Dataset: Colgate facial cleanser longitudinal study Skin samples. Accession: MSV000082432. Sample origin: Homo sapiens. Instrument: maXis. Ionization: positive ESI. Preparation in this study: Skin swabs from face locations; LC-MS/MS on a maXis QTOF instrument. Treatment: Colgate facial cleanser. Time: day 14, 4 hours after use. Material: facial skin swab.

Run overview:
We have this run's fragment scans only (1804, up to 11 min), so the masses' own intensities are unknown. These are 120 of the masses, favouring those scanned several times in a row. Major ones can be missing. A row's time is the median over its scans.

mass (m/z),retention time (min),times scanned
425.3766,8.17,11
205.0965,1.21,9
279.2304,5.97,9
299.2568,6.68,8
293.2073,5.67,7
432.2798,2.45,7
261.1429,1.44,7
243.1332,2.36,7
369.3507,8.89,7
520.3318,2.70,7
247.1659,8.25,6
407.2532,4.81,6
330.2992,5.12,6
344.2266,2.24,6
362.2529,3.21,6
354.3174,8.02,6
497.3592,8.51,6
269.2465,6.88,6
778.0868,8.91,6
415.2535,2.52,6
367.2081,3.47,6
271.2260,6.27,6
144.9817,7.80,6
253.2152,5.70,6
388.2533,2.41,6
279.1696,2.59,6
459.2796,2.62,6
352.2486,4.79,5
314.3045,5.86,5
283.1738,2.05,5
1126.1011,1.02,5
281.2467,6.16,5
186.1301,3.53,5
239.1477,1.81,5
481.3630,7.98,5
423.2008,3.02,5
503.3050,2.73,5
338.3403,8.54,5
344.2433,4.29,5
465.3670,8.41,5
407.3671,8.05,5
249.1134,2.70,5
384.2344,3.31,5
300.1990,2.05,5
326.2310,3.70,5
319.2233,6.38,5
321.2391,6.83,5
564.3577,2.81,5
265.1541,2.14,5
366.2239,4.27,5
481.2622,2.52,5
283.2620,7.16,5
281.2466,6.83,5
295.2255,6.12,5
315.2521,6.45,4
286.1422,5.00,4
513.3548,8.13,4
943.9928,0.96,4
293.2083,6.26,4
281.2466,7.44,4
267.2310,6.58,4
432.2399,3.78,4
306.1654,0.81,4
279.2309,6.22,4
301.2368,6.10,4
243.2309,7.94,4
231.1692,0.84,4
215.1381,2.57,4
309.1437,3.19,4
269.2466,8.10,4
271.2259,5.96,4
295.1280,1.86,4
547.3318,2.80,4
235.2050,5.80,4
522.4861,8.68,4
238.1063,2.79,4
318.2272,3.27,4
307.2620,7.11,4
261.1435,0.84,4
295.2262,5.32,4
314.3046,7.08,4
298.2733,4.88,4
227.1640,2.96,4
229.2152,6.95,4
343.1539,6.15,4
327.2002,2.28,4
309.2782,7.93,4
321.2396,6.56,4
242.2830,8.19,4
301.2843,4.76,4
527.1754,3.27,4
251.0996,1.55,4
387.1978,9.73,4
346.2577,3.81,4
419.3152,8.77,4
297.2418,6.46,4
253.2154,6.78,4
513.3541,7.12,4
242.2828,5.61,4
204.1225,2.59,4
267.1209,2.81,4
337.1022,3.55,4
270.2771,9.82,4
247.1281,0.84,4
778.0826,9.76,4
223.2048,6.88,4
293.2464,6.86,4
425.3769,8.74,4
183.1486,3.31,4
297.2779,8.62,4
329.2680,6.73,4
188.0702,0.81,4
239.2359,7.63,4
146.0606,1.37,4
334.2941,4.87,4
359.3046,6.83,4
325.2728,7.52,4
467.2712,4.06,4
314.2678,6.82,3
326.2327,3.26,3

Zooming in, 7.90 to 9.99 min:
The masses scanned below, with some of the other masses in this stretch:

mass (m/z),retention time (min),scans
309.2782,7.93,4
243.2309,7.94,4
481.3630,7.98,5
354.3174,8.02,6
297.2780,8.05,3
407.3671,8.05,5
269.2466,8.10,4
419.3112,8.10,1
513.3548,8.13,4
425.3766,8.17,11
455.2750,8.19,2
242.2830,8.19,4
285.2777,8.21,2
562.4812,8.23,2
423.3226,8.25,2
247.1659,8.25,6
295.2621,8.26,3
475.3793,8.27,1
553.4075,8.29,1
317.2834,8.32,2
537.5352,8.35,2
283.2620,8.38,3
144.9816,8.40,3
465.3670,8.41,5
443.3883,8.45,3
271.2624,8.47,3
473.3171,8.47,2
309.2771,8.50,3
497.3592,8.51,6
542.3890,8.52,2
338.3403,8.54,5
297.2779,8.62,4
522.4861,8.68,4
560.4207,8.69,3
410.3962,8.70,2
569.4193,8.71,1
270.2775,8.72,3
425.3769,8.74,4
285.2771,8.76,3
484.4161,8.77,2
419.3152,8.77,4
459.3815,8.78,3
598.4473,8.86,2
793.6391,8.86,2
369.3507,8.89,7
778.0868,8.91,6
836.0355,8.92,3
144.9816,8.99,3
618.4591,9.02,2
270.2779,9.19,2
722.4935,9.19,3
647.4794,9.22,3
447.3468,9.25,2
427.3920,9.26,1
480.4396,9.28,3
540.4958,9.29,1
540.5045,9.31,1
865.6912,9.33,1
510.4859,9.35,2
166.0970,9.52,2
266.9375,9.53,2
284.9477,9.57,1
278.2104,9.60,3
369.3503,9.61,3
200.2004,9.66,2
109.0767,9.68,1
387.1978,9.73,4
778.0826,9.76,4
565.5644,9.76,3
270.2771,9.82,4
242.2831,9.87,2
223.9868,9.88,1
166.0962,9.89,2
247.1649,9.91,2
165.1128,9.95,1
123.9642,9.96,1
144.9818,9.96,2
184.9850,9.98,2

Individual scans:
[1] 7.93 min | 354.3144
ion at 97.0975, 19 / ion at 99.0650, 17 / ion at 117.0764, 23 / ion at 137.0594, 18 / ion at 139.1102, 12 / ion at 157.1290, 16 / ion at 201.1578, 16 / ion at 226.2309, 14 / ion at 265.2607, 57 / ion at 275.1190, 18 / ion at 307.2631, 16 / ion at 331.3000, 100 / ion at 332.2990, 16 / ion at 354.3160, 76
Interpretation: Low-mass fragments fit 99.0650 C3H7N4+.

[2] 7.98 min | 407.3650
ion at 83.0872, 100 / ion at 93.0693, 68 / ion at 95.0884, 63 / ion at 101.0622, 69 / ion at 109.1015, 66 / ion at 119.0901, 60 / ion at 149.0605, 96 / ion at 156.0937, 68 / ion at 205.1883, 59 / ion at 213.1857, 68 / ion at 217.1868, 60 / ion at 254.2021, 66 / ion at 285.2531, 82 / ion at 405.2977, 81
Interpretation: Ion formula probably C30H47+. A better scan would help confirm this. Some main peaks are unassigned, so the spectrum may be mixed.

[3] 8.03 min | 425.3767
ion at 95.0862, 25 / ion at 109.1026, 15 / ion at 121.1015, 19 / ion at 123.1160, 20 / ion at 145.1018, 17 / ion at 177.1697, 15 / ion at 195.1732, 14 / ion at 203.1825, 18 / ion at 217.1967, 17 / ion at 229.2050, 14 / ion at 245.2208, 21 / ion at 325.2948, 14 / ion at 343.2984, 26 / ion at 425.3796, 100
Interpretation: Ion formula C30H49O+; adduct and structure open.

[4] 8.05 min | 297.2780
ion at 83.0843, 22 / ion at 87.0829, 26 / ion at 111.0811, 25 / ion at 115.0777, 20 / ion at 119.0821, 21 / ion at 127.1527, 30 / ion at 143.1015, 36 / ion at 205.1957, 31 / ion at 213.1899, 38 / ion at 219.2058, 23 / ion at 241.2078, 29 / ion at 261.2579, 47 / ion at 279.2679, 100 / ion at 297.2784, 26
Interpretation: Ion C19H37O2+, likely [M+H]+ of C19H36O2; structure open. Some main peaks are unassigned, so the spectrum may be mixed.

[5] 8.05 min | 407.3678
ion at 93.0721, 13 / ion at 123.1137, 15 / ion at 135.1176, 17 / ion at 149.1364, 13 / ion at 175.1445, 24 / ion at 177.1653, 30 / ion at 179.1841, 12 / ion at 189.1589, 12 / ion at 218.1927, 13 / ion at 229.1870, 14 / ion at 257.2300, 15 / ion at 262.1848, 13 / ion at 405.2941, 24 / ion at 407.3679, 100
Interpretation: Ion formula probably C30H47+. A better scan would help confirm this.

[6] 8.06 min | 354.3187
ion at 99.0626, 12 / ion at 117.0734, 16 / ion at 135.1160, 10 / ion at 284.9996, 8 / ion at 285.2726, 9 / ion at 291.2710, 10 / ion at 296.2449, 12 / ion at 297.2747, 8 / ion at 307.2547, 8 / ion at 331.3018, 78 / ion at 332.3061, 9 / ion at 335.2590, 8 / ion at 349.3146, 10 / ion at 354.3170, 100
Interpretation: Unassigned.

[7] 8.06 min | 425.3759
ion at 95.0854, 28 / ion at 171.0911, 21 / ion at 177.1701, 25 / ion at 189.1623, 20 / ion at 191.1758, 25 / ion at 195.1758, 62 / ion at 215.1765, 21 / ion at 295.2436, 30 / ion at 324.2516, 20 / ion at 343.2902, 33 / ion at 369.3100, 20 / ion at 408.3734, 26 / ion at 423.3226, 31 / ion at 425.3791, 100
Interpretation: Ion formula probably C30H49O+. A better scan would help confirm this. Some main peaks are unassigned, so the spectrum may be mixed.

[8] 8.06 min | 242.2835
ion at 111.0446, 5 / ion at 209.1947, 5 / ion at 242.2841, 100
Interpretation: Ion formula probably C16H36N+. A better scan would help confirm this.

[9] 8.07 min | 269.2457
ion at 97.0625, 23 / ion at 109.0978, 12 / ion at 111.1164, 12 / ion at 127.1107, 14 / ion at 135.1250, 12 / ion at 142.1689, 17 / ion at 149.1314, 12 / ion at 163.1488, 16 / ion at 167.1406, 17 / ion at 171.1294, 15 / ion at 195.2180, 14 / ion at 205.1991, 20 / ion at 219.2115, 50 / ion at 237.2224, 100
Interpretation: Low-mass fragments fit 111.1164 C8H15+. Tentative formulas, best first: C17H33O2+ 0.34.

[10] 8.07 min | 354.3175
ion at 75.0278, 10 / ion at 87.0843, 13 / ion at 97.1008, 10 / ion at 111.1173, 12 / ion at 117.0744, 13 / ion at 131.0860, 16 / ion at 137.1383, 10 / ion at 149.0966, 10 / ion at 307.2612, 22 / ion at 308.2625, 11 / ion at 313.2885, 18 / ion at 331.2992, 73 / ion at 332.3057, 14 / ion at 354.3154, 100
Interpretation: Low-mass fragments fit 149.0966 C10H13O+, 131.0860 C10H11+, 111.1173 C8H15+, 97.1008 C7H13+.

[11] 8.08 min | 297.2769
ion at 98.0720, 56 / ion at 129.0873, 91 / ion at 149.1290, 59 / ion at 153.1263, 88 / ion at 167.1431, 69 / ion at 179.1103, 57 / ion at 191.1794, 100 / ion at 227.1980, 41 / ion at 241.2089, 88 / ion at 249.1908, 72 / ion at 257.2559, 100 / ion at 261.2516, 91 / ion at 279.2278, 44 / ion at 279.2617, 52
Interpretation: Ion formula probably C19H37O2+. Some main peaks are unassigned, so the spectrum may be mixed.

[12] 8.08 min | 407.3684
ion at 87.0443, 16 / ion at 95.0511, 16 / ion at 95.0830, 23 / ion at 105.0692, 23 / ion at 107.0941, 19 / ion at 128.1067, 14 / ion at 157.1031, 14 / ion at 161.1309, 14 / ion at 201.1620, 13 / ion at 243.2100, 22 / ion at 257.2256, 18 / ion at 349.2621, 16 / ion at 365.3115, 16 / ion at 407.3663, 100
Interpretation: Low-mass fragments fit 87.0443 C4H7O2+.

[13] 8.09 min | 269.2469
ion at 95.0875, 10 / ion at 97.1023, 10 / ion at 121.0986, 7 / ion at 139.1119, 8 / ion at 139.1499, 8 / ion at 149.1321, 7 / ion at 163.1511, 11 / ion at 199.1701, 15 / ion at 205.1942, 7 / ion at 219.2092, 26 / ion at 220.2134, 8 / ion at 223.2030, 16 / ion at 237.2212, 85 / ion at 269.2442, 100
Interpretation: Losses from the precursor: CH4O to 237.2212. Tentative formulas, best first: C17H33O2+ 0.51. The first would be C17H32O2 as [M+H]+. Assuming C17H33O2+: assigned ions: 237.2212 C16H29O+, 219.2092 C16H27+, 205.1942 C15H25+, 199.1701 C12H23O2+, 139.1119 C9H15O+.

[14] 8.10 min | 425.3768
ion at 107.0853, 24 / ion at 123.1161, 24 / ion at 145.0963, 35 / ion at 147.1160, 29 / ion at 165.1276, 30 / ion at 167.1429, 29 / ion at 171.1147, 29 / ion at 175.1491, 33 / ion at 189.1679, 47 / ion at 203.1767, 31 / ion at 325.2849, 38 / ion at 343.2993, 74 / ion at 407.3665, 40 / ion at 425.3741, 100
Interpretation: Ion formula C30H49O+; adduct and structure open. Some main peaks are unassigned, so the spectrum may be mixed.

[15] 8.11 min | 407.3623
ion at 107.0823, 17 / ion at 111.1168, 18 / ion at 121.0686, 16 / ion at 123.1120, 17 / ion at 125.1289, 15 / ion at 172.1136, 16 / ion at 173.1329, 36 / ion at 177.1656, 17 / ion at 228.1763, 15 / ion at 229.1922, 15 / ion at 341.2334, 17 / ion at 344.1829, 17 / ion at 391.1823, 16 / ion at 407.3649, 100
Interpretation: Low-mass fragments fit 173.1329 C13H17+, 111.1168 C8H15+.

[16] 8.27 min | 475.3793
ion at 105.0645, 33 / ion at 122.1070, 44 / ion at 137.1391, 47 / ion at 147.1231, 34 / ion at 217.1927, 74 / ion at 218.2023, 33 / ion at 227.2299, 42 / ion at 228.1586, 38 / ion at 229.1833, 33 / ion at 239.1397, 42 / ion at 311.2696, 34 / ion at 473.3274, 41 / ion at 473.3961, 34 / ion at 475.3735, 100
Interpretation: Ion formula probably C30H51O4+. Some main peaks are unassigned, so the spectrum may be mixed.

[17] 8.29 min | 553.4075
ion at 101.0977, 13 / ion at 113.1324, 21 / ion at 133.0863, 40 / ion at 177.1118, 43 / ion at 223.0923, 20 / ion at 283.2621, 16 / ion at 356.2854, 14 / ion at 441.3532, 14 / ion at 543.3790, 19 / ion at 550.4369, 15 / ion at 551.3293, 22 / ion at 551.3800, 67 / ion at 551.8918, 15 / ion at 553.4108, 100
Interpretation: Low-mass fragments fit 113.1324 C8H17+.

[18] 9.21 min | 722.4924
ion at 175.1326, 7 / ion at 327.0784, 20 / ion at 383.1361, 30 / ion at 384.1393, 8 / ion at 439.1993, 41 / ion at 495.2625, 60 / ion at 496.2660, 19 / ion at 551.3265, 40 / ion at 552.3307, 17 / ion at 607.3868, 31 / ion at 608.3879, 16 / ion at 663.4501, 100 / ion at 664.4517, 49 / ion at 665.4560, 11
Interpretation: Ion formula probably C44H69NO5P+. Confidence 0.58.
Peak formulas, by exact mass: m/z 663.4501 C42H64O4P+ (C2H5NO lost) | m/z 608.3879 C37H55NO4P+ | m/z 607.3868 C38H56O4P+ | m/z 551.3265 C34H48O4P+ | m/z 495.2625 C30H40O4P+ | m/z 439.1993 C26H32O4P+

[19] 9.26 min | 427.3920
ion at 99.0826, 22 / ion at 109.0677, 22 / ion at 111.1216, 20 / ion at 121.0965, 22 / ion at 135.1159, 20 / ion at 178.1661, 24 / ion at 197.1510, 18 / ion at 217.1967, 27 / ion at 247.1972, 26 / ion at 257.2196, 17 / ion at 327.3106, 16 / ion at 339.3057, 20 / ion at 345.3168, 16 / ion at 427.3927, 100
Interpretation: Ion formula probably C30H51O+. Some main peaks are unassigned, so the spectrum may be mixed.

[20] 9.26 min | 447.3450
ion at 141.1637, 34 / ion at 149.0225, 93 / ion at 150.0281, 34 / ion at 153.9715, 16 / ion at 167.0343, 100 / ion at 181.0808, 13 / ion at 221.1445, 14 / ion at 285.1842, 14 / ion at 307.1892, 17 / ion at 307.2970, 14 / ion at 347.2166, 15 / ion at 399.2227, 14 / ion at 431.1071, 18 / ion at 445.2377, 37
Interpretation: Tentatively Didecyl phthalate, CCCCCCCCCCOC(=O)c1ccccc1C(=O)OCCCCCCCCCC or a related isomer (C28H46O4, [M+H]+). Confidence 0.55. Class: Benzene and substituted derivatives.
Chance of each structure for C28H46O4 [M+H]+: Didecyl phthalate, CCCCCCCCCCOC(=O)c1ccccc1C(=O)OCCCCCCCCCC 0.08 | bis(2-propylheptyl) benzene-1,2-dicarboxylate, CCCCCC(CCC)COC(=O)c1ccccc1C(=O)OCC(CCC)CCCCC 0.05 | none of these 0.87
Peak formulas, by exact mass: m/z 307.2970 C21H39O+ | m/z 307.1892 C18H27O4+ | m/z 167.0343 C8H7O4+ | m/z 149.0225 C8H5O3+ | m/z 141.1637 C10H21+

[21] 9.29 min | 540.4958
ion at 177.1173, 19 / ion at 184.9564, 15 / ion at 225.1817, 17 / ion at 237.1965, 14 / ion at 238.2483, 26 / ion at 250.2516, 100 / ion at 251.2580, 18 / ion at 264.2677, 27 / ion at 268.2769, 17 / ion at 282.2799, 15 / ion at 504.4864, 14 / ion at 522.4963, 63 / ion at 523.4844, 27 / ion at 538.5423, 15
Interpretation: Ion formula probably C33H66NO4+. Some main peaks are unassigned, so the spectrum may be mixed.

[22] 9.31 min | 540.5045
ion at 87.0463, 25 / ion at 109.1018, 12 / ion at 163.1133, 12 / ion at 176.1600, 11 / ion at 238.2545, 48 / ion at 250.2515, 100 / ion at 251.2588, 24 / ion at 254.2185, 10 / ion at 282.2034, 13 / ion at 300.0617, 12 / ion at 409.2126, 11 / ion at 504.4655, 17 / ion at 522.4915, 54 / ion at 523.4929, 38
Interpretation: Losses from the precursor: H2O to 522.4915. Low-mass fragments fit 109.1018 C8H13+.

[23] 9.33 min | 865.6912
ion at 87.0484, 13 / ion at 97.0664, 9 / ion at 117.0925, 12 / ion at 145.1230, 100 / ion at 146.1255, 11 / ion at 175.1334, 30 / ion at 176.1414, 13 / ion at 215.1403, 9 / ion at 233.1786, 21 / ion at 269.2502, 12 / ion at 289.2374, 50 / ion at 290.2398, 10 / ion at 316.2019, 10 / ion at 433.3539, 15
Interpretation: Ion formula probably C48H97O12+. A better scan would help confirm this. Confidence 0.80.
Peak formulas, by exact mass: m/z 433.3539 C24H49O6+ | m/z 289.2374 C16H33O4+ | m/z 175.1334 C9H19O3+ | m/z 145.1230 C8H17O2+

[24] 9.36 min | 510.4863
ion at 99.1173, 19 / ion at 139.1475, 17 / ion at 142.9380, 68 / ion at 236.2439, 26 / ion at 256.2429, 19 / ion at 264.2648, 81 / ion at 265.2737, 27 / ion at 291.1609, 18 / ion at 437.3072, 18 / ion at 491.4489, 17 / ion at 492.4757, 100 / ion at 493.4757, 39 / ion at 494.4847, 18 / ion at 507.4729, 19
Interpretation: Ion C32H64NO3+, likely [M+H]+ of C32H63NO3; structure open. Some main peaks are unassigned, so the spectrum may be mixed.

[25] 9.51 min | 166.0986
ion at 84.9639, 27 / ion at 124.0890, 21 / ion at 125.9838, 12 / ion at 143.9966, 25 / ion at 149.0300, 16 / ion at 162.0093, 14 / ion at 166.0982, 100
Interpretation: Ion formula probably C8H12N3O+. A better scan would help confirm this.

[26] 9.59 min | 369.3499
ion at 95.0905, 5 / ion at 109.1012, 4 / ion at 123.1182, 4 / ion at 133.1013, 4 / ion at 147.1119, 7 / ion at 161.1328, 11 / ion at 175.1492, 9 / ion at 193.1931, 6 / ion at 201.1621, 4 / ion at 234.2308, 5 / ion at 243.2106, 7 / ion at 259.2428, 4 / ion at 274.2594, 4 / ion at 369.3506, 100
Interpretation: Tentatively Cholesterol, CC(C)CCCC(C)C1CCC2C3CC=C4CC(O)CCC4(C)C3CCC12C or a related isomer (C27H46O, [M+H-H2O]+).

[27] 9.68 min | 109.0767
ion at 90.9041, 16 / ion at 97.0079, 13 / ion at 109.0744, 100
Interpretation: Ion formula probably C6H9N2+. A better scan would help confirm this.

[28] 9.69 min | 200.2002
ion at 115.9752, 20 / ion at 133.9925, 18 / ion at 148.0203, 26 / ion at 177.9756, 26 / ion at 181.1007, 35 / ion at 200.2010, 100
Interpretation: Ion formula probably C12H26NO+.

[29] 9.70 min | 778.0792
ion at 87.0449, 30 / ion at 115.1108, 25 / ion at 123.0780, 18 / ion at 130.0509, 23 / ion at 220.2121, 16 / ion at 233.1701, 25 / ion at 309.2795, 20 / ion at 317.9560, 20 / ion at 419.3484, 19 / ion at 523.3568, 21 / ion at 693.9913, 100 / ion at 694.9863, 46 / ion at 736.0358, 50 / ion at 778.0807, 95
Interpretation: Losses from the precursor: C3H6 to 736.0358. Low-mass fragments fit 87.0449 C4H7O2+.

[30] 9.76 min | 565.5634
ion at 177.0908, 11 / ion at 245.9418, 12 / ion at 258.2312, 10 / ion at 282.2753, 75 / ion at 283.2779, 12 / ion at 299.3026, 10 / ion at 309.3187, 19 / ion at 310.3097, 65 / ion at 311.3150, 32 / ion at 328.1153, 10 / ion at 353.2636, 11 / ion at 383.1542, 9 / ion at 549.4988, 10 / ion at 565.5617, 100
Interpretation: Ion formula C36H73N2O2+; adduct and structure open. A better scan would help confirm this.

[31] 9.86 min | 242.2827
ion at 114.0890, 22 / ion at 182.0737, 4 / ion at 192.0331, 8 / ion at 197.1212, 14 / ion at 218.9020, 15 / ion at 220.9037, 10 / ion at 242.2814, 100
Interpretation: Ion formula probably C16H36N+.

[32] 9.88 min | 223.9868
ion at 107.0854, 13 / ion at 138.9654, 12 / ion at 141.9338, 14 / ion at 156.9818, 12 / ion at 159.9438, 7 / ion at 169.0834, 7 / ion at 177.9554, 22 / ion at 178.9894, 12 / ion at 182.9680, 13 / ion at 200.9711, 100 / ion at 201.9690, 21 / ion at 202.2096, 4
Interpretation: Reads as inorganic or metal-containing ion. A better scan would help confirm this. Confidence 0.77.

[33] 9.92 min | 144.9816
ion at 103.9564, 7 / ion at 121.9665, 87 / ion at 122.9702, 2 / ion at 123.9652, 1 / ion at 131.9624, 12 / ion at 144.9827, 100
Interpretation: Reads as inorganic or metal-containing ion. Confidence 0.80.

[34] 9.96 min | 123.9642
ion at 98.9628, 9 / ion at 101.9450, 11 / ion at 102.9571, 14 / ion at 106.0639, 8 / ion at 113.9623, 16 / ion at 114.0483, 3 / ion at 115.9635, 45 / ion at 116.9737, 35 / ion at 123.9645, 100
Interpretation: Reads as inorganic or metal-containing ion. Confidence 0.80.

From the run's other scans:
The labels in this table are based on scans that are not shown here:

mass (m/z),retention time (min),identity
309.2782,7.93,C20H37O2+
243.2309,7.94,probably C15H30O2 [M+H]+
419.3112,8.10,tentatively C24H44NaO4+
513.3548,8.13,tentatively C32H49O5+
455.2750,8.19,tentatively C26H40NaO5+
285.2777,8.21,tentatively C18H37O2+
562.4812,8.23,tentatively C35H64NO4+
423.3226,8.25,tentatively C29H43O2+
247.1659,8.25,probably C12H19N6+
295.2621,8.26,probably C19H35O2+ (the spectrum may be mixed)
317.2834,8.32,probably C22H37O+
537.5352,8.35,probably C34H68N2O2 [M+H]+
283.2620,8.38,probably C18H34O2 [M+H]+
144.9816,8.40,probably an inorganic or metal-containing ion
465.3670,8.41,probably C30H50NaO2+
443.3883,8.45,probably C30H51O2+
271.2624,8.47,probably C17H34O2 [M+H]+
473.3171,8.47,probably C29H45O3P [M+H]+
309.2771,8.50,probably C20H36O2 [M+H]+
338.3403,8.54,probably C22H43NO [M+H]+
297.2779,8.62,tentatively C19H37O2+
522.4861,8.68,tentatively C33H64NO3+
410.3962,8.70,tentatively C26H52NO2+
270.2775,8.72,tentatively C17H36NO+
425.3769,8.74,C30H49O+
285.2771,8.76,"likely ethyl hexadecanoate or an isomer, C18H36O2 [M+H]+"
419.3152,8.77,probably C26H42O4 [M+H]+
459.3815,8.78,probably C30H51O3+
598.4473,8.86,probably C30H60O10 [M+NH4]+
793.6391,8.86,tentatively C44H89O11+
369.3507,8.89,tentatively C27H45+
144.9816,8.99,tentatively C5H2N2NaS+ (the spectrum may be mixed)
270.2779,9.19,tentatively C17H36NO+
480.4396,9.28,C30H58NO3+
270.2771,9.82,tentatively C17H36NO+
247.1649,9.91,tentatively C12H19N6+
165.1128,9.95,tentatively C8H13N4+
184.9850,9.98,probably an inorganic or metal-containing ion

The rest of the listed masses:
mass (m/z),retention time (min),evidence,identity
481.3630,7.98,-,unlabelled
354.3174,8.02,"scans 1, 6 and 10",unlabelled
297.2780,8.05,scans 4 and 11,probably C19H36O2 [M+H]+ (the spectrum may be mixed)
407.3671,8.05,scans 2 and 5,tentatively C30H47+ (the spectrum may be mixed)
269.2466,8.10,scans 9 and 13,unlabelled
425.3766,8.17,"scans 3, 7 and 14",probably C30H49O+
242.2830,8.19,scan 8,tentatively C16H36N+
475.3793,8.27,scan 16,tentatively C30H51O4+ (the spectrum may be mixed)
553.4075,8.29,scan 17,unlabelled
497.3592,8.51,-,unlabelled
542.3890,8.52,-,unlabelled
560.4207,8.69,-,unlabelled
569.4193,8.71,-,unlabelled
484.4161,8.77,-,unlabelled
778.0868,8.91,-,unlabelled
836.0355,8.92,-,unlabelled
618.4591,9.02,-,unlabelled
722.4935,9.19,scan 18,tentatively C44H69NO5P+
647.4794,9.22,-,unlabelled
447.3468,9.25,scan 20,"tentatively Didecyl phthalate or an isomer, C28H46O4 [M+H]+, usually a lab contaminant"
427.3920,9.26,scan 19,tentatively C30H51O+ (the spectrum may be mixed)
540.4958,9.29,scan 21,tentatively C33H66NO4+ (the spectrum may be mixed)
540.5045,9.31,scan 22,unlabelled
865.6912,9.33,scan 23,tentatively C48H97O12+
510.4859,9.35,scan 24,probably C32H63NO3 [M+H]+ (the spectrum may be mixed)
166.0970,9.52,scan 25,tentatively C8H12N3O+
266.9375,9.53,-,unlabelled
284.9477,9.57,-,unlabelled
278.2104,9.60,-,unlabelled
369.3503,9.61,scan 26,"tentatively Cholesterol or an isomer, C27H46O [M+H-H2O]+"
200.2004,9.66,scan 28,tentatively C12H26NO+
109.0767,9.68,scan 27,tentatively C6H9N2+
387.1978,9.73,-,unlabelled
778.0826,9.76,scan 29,unlabelled
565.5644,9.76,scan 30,probably C36H73N2O2+
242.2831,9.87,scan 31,tentatively C16H36N+
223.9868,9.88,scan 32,probably an inorganic or metal-containing ion
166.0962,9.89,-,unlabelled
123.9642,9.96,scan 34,probably an inorganic or metal-containing ion
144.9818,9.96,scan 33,probably an inorganic or metal-containing ion